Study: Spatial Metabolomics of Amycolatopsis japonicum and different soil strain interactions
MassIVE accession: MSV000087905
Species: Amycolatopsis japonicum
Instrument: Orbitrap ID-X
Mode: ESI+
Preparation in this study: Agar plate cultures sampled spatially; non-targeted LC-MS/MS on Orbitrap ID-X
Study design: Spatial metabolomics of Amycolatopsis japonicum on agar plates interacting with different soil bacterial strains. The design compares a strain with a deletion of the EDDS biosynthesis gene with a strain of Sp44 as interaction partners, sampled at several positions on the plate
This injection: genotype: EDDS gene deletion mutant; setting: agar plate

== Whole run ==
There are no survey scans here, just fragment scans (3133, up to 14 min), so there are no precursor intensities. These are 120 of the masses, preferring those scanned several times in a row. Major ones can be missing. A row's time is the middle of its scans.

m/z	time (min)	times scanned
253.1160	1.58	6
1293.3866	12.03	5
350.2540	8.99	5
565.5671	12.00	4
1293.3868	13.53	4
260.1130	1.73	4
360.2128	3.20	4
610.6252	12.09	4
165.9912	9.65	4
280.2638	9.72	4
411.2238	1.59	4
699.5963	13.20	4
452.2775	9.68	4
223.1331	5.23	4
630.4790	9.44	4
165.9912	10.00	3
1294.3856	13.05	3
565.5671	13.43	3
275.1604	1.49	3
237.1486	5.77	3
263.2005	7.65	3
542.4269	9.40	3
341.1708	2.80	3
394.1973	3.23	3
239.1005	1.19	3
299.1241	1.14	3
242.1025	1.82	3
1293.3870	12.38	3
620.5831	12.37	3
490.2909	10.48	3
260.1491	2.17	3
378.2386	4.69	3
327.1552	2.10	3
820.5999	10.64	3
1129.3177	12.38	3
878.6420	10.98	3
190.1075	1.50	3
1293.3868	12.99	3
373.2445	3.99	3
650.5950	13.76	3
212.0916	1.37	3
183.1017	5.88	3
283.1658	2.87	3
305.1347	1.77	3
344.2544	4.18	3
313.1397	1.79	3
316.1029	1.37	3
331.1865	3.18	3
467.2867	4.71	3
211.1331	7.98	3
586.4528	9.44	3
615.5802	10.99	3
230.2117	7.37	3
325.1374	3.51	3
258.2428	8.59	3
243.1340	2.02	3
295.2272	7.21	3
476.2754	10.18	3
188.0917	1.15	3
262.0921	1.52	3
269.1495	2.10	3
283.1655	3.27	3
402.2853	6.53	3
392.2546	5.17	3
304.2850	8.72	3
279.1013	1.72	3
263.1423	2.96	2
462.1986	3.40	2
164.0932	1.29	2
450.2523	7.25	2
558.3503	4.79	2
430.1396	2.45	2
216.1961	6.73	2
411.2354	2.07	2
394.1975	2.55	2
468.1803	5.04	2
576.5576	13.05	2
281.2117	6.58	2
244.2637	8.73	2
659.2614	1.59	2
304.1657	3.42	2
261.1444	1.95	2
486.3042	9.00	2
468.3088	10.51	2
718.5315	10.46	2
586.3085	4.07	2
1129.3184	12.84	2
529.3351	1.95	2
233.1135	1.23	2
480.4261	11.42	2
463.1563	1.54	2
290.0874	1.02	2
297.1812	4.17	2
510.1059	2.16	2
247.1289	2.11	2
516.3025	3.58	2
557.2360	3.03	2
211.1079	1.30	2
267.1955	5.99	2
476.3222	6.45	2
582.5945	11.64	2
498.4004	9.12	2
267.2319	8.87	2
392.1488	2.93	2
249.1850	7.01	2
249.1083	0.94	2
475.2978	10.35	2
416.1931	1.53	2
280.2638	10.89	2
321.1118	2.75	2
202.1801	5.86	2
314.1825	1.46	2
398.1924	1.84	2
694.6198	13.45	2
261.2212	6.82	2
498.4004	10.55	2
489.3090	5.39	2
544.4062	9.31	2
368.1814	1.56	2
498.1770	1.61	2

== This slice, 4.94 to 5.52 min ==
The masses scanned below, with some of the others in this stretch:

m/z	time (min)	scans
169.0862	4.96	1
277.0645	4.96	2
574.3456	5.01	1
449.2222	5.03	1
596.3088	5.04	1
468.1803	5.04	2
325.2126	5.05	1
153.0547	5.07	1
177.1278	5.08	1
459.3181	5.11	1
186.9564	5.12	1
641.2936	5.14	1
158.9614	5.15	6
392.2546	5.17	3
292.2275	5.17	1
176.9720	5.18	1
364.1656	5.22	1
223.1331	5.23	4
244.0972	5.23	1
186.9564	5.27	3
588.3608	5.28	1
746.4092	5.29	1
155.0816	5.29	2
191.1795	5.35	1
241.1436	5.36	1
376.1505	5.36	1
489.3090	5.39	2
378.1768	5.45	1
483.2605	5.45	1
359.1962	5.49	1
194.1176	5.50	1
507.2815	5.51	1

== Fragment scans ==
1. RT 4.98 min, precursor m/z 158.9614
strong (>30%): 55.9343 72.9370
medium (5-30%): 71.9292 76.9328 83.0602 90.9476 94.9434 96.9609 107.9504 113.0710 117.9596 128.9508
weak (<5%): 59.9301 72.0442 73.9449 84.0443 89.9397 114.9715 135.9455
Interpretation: Likely salt cluster ion. (p = 0.80)

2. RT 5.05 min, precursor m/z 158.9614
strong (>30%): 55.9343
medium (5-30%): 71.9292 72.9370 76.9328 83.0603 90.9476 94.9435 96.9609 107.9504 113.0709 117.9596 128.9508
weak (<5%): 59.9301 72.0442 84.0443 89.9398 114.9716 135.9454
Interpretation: Likely salt cluster ion. (p = 0.80)

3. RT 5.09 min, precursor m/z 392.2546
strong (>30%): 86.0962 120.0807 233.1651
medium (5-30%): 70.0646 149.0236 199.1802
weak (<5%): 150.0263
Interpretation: [M+H]+ of C21H33N3O4; a weak lead is Leu-Leu-Phe, CC(C)CC(N)C(=O)NC(CC(C)C)C(=O)NC(Cc1ccccc1)C(=O)O or something close to it. (p = 0.52). Likely class: Polypeptides.
Fragment ions: 233.1651 C14H21N2O+ (C7H13NO3 lost); 199.1802 C11H23N2O+ (C10H11NO3 lost); 149.0236 C8H5O3+; 120.0807 C8H10N+; 86.0962 C5H12N+; 70.0646 C4H8N+
Ranked candidates for C21H33N3O4 [M+H]+: Leu-Leu-Phe, CC(C)CC(N)C(=O)NC(CC(C)C)C(=O)NC(Cc1ccccc1)C(=O)O, p=0.21; Ile-Leu-Phe, CCC(C)C(N)C(=O)NC(CC(C)C)C(=O)NC(Cc1ccccc1)C(=O)O, p=0.05; Leu-Ile-Phe, CCC(C)C(NC(=O)C(N)CC(C)C)C(=O)NC(Cc1ccccc1)C(=O)O, p=0.05; Ile-Ile-Phe, CCC(C)C(N)C(=O)NC(C(=O)NC(Cc1ccccc1)C(=O)O)C(C)CC, p=0.04; none of these, p=0.65

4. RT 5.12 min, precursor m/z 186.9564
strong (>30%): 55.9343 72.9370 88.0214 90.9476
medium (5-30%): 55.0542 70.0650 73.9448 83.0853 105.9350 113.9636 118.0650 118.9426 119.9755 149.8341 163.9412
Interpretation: Likely inorganic or metal-containing ion. (p = 0.80)

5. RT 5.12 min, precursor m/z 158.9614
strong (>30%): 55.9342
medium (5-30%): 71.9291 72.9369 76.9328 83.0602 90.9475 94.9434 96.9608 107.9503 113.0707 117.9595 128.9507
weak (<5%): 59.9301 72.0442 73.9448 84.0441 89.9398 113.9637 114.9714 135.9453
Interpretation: Likely salt cluster ion. (p = 0.80)

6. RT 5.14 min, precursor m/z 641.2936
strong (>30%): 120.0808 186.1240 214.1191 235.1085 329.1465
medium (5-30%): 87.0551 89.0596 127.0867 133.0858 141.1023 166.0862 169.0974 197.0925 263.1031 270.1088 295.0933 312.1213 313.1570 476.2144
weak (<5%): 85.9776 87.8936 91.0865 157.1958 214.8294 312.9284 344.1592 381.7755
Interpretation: Likely formula C31H40N6O9 ([M+H]+, ion C31H41N6O9+). (p = 0.74).
Fragment ions: 476.2144 C22H30N5O7+ (C9H11NO2 lost); 344.1592 C18H22N3O4+; 313.1570 C21H19N3+•; 270.1088 C11H16N3O5+; 235.1085 C12H15N2O3+; 214.1191 C9H16N3O3+; 197.0925 C9H13N2O3+; 186.1240 C8H16N3O2+; 169.0974 C8H13N2O2+; 166.0862 C9H12NO2+; 157.1958 C11H25+; 141.1023 C7H13N2O+; 127.0867 C6H11N2O+; 120.0808 C8H10N+; 87.0551 C3H7N2O+
Ranked candidates for C31H40N6O9 [M+H]+: CC(C)C(NC(=O)C(CC(N)=O)NC(=O)C(Cc1ccccc1)NC(=O)C(N)CC(=O)O)C(=O)NC(Cc1ccccc1)C(=O)O (in silico), p=0.11; none of these, p=0.89

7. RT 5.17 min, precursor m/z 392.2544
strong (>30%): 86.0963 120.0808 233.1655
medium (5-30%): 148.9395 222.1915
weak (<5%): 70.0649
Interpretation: [M+H]+ of C21H33N3O4; a weak lead is Phe-Leu-Ile, CCC(C)C(NC(=O)C(CC(C)C)NC(=O)C(N)Cc1ccccc1)C(=O)O or something close to it. (p = 0.52). Likely class: Polypeptides.
Fragment ions: 233.1655 C14H21N2O+ (C7H13NO3 lost); 120.0808 C8H10N+; 86.0963 C5H12N+; 70.0649 C4H8N+

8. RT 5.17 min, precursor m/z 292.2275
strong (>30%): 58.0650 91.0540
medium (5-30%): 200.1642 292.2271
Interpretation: Likely formula C18H30NO2 ([M]+, ion C18H30NO2+). (p = 0.92). Likely class: Benzene and substituted derivatives.
Fragment ions: 292.2271 C18H30NO2+ (precursor); 200.1642 C11H22NO2+ (C7H8 lost); 91.0540 C7H7+; 58.0650 C3H8N+
Ranked candidates for C18H30NO2 [M]+: C[N+](C)(CCCCCCCCC(=O)O)Cc1ccccc1 (in silico), p=0.13; none of these, p=0.87

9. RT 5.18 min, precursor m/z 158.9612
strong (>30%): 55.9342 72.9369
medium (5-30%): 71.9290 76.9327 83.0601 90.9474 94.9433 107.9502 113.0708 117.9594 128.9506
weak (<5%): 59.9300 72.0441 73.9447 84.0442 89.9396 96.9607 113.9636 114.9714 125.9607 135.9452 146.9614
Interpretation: Likely inorganic or metal-containing ion. (p = 0.80)

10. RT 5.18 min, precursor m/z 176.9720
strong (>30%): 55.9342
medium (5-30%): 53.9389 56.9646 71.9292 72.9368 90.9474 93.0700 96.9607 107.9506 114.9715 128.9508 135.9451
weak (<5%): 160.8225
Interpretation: Likely inorganic or metal-containing ion. (p = 0.80)

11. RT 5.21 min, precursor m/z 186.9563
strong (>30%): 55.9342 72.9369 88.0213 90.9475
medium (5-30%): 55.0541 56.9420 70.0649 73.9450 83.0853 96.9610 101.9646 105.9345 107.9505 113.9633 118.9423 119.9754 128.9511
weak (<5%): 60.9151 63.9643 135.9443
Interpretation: Likely inorganic or metal-containing ion. (p = 0.80)

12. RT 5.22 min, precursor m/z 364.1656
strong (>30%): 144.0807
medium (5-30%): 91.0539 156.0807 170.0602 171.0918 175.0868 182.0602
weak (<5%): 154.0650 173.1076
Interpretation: Likely formula C21H21N3O3 ([M+H]+, ion C21H22N3O3+). (p = 1.00). Likely class: Carboxylic acids and derivatives.
Fragment ions: 182.0602 C12H8NO+ (C9H14N2O2 lost); 175.0868 C10H11N2O+ (C11H11NO2 lost); 171.0918 C11H11N2+ (C10H11NO3 lost); 170.0602 C11H8NO+ (C10H14N2O2 lost); 156.0807 C11H10N+; 154.0650 C11H8N+; 144.0807 C10H10N+; 91.0539 C7H7+
Ranked candidates for C21H21N3O3 [M+H]+: O=C(O)C(Cc1ccccc1)NC(=O)C1Cc2c([nH]c3ccccc23)CN1 (in silico), p=0.15; O=C(O)C(Cc1ccccc1)NC(=O)N1CCc2c([nH]c3ccccc23)C1, p=0.04; none of these, p=0.81

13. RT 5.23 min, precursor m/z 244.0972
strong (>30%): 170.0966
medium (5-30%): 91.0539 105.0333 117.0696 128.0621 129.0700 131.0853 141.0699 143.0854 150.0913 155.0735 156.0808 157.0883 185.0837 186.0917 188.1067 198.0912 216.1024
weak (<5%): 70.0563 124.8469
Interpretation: Ion formula C14H14NO3+; adduct and structure open. (p = 0.99).
Fragment ions: 216.1024 C13H14NO2+ (CO lost); 198.0912 C13H12NO+ (CH2O2 lost); 188.1067 C12H14NO+ (C2O2 lost); 186.0917 C12H12NO+ (C2H2O2 lost); 185.0837 C12H11NO+•; 170.0966 C12H12N+ (C2H2O3 lost); 157.0883 C11H11N+•; 156.0808 C11H10N+ (C3H4O3 lost); 143.0854 C11H11+ (C3H3NO3 lost); 141.0699 C11H9+ (C3H5NO3 lost); 131.0853 C10H11+ (C4H3NO3 lost); 129.0700 C10H9+ (C4H5NO3 lost); 117.0696 C9H9+ (C5H5NO3 lost); 105.0333 C7H5O+ (C7H9NO2 lost); 91.0539 C7H7+ (C7H7NO3 lost)

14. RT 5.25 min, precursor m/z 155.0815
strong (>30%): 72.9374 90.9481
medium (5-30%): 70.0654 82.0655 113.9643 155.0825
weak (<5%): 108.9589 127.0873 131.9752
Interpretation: Best ion formula, uncertain: C7H11N2O2+. Much of the strong signal is not assigned to this ion.

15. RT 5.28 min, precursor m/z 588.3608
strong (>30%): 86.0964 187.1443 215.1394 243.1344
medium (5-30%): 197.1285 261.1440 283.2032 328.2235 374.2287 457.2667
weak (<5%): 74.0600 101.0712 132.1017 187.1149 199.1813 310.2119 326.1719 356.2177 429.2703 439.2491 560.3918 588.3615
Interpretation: Likely formula C27H49N5O9 ([M+H]+, ion C27H50N5O9+). (p = 0.98).
Fragment ions: 588.3615 C27H50N5O9+ (precursor); 374.2287 C17H32N3O6+; 328.2235 C16H30N3O4+; 261.1440 C11H21N2O5+; 243.1344 C11H19N2O4+; 215.1394 C10H19N2O3+; 197.1285 C10H17N2O2+; 187.1443 C9H19N2O2+; 86.0964 C5H12N+

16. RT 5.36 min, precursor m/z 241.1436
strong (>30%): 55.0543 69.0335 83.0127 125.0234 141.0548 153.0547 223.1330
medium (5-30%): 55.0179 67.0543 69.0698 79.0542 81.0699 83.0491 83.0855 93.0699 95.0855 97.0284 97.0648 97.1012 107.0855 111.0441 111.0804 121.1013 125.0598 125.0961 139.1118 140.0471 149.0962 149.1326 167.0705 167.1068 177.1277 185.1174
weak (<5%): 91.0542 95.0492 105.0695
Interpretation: Likely formula C13H20O4 ([M+H]+, ion C13H21O4+). (p = 1.00).
Fragment ions: 223.1330 C13H19O3+ (H2O lost); 185.1174 C10H17O3+ (C3H4O lost); 177.1277 C12H17O+ (CH2O2 + H2O lost); 167.1068 C10H15O2+ (C3H6O2 lost); 167.0705 C9H11O3+ (C4H10O lost); 153.0547 C8H9O3+ (C5H12O lost); 149.1326 C11H17+ (C2H4O4 lost); 149.0962 C10H13O+ (C3H8O3 lost); 141.0548 C7H9O3+ (C6H12O lost); 139.1118 C9H15O+ (C4H6O3 lost); 125.0961 C8H13O+ (C5H8O3 lost); 125.0598 C7H9O2+ (C6H12O2 lost); 125.0234 C6H5O3+ (C7H16O lost); 121.1013 C9H13+ (C4H8O4 lost); 111.0804 C7H11O+ (C6H10O3 lost); 111.0441 C6H7O2+ (C7H14O2 lost); 107.0855 C8H11+ (C5H10O4 lost); 105.0695 C8H9+ (C5H12O4 lost); 97.1012 C7H13+ (C6H8O4 lost); 97.0648 C6H9O+ (C7H12O3 lost); 97.0284 C5H5O2+ (C8H16O2 lost); 95.0855 C7H11+ (C6H10O4 lost); 93.0699 C7H9+ (C6H12O4 lost); 91.0542 C7H7+ (C6H14O4 lost); 83.0855 C6H11+ (C7H10O4 lost); 83.0491 C5H7O+ (C8H14O3 lost); 83.0127 C4H3O2+ (C9H18O2 lost); 81.0699 C6H9+ (C7H12O4 lost); 79.0542 C6H7+ (C7H14O4 lost); 69.0698 C5H9+ (C8H12O4 lost); 69.0335 C4H5O+ (C9H16O3 lost); 67.0543 C5H7+ (C8H14O4 lost); 55.0543 C4H7+ (C9H14O4 lost); 55.0179 C3H3O+ (C10H18O3 lost)
Ranked candidates for C13H20O4 [M+H]+: Violapyrone L, Cc1c(O)cc(CCCC(O)C(C)C)oc1=O, p=0.11; Violapyrone F, Cc1c(O)cc(CCCCC(C)(C)O)oc1=O, p=0.04; none of these, p=0.85

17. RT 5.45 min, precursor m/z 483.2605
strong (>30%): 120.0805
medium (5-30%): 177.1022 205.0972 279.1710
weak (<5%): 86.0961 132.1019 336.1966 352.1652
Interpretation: Likely formula C26H34N4O5 ([M+H]+, ion C26H35N4O5+). (p = 1.00). Likely class: Polypeptides.
Fragment ions: 279.1710 C15H23N2O3+; 205.0972 C11H13N2O2+; 177.1022 C10H13N2O+; 120.0805 C8H10N+; 86.0961 C5H12N+

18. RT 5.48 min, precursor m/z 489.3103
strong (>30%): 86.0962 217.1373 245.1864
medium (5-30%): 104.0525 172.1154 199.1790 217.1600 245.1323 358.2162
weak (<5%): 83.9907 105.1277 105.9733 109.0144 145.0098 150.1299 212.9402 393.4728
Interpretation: Likely formula C23H44N4O5S ([M+H]+, ion C23H45N4O5S+). (p = 0.96).
Fragment ions: 358.2162 C17H32N3O3S+ (C6H13NO2 lost); 245.1864 C12H25N2O3+; 217.1373 C10H21N2OS+; 172.1154 C9H18NS+; 145.0098 C9H5S+; 104.0525 C4H10NS+; 86.0962 C5H12N+; 83.9907 C3H2NS+

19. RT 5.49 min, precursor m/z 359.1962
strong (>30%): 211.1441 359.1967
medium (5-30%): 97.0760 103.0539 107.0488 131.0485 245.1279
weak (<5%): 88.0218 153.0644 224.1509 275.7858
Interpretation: Ion formula C20H27N2O4+; adduct and structure open. (p = 0.99).
Fragment ions: 359.1967 C20H27N2O4+ (precursor); 245.1279 C14H17N2O2+ (C6H10O2 lost); 211.1441 C11H19N2O2+ (C9H8O2 lost); 131.0485 C9H7O+; 107.0488 C7H7O+; 103.0539 C8H7+; 97.0760 C5H9N2+

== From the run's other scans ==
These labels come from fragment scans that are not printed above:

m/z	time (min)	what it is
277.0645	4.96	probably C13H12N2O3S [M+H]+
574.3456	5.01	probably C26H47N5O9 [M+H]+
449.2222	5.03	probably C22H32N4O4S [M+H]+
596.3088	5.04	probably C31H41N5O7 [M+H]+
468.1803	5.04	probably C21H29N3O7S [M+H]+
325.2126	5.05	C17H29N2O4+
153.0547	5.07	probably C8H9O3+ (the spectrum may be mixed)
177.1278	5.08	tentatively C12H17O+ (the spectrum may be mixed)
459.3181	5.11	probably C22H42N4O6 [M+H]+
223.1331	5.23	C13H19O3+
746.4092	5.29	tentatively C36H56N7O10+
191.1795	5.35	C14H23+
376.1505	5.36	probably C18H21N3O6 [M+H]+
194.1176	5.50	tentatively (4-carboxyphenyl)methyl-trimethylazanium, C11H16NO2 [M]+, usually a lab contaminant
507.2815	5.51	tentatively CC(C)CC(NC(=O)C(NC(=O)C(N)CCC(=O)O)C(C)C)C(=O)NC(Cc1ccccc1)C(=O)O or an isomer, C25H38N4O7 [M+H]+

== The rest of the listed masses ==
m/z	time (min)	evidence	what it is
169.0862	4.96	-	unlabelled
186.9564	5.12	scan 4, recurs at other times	probably an inorganic or metal-containing ion (perhaps background, or a peak's tail)
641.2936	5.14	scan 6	probably C31H40N6O9 [M+H]+
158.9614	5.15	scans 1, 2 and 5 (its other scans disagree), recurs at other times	probably a salt cluster ion (perhaps background, or a peak's tail)
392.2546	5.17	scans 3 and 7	tentatively Leu-Leu-Phe or an isomer, C21H33N3O4 [M+H]+
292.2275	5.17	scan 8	probably C18H30NO2 [M]+
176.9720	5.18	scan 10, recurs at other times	probably an inorganic or metal-containing ion (perhaps background, or a peak's tail)
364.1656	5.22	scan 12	probably C21H21N3O3 [M+H]+
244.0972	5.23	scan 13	C14H14NO3+
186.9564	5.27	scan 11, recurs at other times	probably an inorganic or metal-containing ion (perhaps background, or a peak's tail)
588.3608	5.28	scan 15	probably C27H49N5O9 [M+H]+
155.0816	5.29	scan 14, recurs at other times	tentatively C7H11N2O2+ (the spectrum may be mixed) (perhaps background, or a peak's tail)
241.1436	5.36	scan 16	probably C13H20O4 [M+H]+
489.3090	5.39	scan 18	probably C23H44N4O5S [M+H]+
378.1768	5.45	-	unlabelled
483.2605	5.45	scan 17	probably C26H34N4O5 [M+H]+
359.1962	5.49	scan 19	C20H27N2O4+